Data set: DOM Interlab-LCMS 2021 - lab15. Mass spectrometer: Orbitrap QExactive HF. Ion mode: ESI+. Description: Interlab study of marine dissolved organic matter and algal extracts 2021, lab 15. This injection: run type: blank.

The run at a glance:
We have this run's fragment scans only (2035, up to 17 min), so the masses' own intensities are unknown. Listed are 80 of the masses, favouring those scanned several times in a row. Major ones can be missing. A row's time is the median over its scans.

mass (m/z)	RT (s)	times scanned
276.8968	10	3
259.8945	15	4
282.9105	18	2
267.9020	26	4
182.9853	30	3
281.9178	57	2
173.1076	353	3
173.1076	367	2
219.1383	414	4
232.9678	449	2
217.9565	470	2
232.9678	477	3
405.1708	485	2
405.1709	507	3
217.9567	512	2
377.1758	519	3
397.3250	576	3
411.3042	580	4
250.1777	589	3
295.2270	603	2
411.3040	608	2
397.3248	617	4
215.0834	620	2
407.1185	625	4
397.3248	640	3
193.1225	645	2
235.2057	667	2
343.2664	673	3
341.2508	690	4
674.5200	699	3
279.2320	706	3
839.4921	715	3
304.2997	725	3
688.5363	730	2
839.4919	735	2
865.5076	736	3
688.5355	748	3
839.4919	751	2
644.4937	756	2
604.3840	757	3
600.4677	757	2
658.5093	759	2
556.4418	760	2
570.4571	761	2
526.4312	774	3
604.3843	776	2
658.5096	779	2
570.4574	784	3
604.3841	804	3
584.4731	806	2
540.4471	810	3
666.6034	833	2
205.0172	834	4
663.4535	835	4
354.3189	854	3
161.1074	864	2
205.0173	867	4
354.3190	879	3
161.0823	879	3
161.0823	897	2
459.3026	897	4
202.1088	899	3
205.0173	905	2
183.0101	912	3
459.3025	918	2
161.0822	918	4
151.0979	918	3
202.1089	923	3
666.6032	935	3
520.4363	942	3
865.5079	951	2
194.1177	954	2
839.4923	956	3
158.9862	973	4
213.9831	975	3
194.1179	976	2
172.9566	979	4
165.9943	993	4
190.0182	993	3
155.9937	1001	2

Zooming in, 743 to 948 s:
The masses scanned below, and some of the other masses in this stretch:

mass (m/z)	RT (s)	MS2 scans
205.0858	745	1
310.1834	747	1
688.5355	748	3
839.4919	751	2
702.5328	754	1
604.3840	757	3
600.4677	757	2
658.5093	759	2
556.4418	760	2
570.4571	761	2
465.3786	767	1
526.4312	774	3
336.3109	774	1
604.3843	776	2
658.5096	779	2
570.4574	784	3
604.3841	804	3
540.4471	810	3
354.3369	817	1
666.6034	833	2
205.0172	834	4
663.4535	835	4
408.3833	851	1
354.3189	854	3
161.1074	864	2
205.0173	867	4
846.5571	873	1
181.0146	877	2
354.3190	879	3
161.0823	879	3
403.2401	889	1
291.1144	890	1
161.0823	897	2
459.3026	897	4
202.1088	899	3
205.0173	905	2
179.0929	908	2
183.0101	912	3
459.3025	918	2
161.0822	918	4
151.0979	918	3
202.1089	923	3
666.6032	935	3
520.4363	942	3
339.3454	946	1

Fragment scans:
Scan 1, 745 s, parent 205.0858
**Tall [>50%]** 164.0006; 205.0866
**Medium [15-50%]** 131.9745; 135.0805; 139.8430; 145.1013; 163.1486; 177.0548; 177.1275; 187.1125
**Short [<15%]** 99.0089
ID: Ion formula probably C12H13O3+.

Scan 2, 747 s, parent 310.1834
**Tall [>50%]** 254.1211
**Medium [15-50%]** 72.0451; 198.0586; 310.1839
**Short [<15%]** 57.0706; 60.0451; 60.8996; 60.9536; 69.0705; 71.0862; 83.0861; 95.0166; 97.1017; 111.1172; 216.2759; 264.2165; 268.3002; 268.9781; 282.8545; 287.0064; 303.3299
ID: Ion formula probably C17H28NO2S+.

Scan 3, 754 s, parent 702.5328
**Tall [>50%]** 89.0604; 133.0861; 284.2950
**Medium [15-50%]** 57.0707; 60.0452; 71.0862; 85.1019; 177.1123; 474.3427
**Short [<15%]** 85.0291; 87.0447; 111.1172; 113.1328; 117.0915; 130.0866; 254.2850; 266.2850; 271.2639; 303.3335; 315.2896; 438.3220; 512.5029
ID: Low-mass fragments fit 130.0866 C6H12NO2+, 117.0915 C6H13O2+, 113.1328 C8H17+, 111.1172 C8H15+, 89.0604 C4H9O2+, 87.0447 C4H7O2+, 85.1019 C6H13+, 85.0291 C4H5O2+, 71.0862 C5H11+, 60.0452 C2H6NO+, 57.0707 C4H9+. Commonly read as 89.0604 (polyethylene glycol unit), though other structures fit. No confident formula. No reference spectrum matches.

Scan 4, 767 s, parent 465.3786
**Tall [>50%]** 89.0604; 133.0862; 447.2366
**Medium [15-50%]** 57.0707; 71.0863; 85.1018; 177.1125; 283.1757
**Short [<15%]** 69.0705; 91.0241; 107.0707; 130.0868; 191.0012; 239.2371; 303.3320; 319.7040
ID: Likely formula C25H52O7 ([M+H]+, ion C25H53O7+). Estimated probability 0.92. Likely class: Organooxygen compounds.
Fragment ions:
  283.1757 C12H27O7+
  107.0707 C4H11O3+
  85.1018 C6H13+
  71.0863 C5H11+
  69.0705 C5H9+
  57.0707 C4H9+

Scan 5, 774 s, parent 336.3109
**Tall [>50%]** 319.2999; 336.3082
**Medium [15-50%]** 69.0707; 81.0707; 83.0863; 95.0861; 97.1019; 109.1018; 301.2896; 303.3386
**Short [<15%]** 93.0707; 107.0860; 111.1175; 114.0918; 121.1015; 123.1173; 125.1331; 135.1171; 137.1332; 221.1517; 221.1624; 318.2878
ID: Low-mass fragments fit 135.1171 C10H15+, 125.1331 C9H17+, 123.1173 C9H15+, 121.1015 C9H13+, 114.0918 C6H12NO+, 111.1175 C8H15+, 109.1018 C8H13+, 107.0860 C8H11+, 97.1019 C7H13+, 95.0861 C7H11+, 93.0707 C7H9+, 83.0863 C6H11+, 81.0707 C6H9+, 69.0707 C5H9+. No confident formula. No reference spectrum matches.

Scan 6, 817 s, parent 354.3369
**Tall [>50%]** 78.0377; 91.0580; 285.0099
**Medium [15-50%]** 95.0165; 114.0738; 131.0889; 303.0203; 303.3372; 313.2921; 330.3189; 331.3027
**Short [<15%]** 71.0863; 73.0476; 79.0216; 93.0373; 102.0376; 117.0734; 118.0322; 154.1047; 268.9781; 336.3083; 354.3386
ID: Ion formula probably C22H44NO2+. Much of the strong signal is not assigned to this ion.

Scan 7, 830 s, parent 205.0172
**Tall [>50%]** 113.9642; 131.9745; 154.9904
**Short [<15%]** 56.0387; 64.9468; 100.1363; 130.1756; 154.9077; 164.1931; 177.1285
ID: Reads as iron adduct ion (FeC7H9N4+). Estimated probability 0.87.

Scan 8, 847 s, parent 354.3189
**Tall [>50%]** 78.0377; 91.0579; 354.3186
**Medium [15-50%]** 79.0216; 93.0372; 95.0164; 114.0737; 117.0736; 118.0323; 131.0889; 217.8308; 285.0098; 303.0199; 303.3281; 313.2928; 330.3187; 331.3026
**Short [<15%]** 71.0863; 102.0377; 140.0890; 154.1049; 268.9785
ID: Low-mass fragments fit 71.0863 C5H11+. No confident formula. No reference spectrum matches.

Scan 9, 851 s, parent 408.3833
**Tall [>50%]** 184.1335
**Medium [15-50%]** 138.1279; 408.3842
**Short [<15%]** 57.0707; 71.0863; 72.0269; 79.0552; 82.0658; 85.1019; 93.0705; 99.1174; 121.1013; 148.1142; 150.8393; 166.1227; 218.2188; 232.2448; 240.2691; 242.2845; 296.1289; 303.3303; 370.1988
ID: Ion formula probably C26H50NO2+. Estimated probability 0.71.
Fragment ions:
  408.3842 C26H50NO2+ (precursor)
  242.2845 C16H36N+
  240.2691 C16H34N+
  184.1335 C10H18NO2+
  138.1279 C9H16N+
  121.1013 C9H13+
  85.1019 C6H13+
  71.0863 C5H11+
  57.0707 C4H9+

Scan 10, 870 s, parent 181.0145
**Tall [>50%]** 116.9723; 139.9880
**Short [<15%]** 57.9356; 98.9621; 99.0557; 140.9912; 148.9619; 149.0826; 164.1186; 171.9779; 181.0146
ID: Reads as inorganic or metal-containing ion. Estimated probability 0.80.

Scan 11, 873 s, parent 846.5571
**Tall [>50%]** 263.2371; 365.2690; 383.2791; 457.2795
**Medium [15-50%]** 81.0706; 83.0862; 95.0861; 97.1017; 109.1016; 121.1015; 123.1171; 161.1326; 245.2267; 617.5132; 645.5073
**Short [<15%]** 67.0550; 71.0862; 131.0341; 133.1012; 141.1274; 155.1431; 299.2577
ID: Low-mass fragments fit 123.1171 C9H15+, 121.1015 C9H13+, 109.1016 C8H13+, 97.1017 C7H13+, 95.0861 C7H11+, 83.0862 C6H11+, 81.0706 C6H9+, 71.0862 C5H11+, 67.0550 C5H7+. No confident formula. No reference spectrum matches.

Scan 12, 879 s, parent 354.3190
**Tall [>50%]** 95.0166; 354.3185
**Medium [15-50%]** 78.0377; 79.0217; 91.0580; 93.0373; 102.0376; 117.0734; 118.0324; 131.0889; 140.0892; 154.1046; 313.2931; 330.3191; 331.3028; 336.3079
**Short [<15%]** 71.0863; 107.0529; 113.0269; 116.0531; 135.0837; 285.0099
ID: Low-mass fragments fit 71.0863 C5H11+. No confident formula. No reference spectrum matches.

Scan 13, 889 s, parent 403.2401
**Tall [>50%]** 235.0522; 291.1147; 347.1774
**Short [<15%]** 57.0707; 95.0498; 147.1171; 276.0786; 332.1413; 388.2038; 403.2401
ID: Likely formula C24H35O3P ([M+H]+, ion C24H36O3P+).

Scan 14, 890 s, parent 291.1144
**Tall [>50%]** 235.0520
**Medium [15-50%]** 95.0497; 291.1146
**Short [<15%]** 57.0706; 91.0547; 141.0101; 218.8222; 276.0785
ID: Losses from the precursor: C4H8 to 235.0520. Low-mass fragments fit 95.0497 C6H7O+, 57.0706 C4H9+. No confident formula. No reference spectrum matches.

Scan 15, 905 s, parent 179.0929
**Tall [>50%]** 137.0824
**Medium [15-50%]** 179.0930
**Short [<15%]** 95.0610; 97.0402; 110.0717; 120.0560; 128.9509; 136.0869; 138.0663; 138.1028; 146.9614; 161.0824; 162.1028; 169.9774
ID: Likely formula C8H10N4O ([M+H]+, ion C8H11N4O+). Estimated probability 0.80.
Fragment ions:
  179.0930 C8H11N4O+ (precursor)
  161.0824 C8H9N4+ loss of H2O
  137.0824 C6H9N4+ loss of C2H2O
  95.0610 C5H7N2+ loss of C3H4N2O
Chance of each structure for C8H10N4O [M+H]+:
  CC(=O)Nc1c(C#N)c(C)nn1C (in silico): 0.11
  not listed: 0.89

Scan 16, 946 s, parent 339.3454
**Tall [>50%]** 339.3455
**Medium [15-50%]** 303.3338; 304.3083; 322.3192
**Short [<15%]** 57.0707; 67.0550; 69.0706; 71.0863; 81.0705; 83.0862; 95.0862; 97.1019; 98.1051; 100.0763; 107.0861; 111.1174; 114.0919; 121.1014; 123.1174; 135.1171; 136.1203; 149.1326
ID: Ion formula C22H44NO+; adduct and structure open. Estimated probability 0.98. Likely class: Fatty Acyls. What was isolated is the M+1 isotope of that ion.

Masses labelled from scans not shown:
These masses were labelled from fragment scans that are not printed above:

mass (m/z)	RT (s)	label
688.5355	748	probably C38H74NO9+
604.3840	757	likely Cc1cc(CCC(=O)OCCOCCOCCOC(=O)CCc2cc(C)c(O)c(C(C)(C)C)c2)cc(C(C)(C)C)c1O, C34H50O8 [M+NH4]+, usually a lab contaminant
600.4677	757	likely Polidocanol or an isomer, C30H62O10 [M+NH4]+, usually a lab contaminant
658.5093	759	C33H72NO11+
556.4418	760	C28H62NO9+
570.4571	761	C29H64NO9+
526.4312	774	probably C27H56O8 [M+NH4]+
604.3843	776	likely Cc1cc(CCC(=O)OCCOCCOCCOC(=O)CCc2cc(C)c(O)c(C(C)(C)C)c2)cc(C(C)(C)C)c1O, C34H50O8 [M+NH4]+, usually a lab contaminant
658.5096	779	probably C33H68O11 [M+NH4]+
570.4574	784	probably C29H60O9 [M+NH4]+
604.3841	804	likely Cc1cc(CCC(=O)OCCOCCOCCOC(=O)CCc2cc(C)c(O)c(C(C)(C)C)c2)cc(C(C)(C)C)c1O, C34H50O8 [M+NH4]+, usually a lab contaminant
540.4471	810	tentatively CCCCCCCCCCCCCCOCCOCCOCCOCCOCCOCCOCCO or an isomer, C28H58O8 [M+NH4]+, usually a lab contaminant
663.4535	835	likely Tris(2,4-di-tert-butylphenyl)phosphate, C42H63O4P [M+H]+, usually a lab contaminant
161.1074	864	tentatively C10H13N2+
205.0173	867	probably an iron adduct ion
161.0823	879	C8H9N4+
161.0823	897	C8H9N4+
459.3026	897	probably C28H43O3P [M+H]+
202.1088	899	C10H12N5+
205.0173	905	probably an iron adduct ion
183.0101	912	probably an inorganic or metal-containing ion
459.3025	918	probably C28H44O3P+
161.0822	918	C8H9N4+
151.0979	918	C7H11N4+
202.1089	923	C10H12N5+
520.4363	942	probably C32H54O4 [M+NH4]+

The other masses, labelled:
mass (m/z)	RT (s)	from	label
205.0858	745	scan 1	tentatively C12H13O3+
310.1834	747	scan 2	tentatively C17H28NO2S+
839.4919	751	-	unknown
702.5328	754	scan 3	unknown
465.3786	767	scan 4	probably C25H52O7 [M+H]+
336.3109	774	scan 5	unknown
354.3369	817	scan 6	tentatively C22H44NO2+ (the spectrum may be mixed)
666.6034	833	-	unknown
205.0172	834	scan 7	probably an iron adduct ion
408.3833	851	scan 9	tentatively C26H50NO2+
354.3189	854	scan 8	unknown
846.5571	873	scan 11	unknown
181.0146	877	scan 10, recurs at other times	probably an inorganic or metal-containing ion (perhaps background, or a peak's tail)
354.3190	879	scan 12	unknown
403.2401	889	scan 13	probably C24H35O3P [M+H]+
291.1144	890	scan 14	unknown
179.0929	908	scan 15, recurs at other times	probably C8H10N4O [M+H]+ (perhaps background, or a peak's tail)
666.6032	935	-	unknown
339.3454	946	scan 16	perhaps an isotope peak of C22H44NO+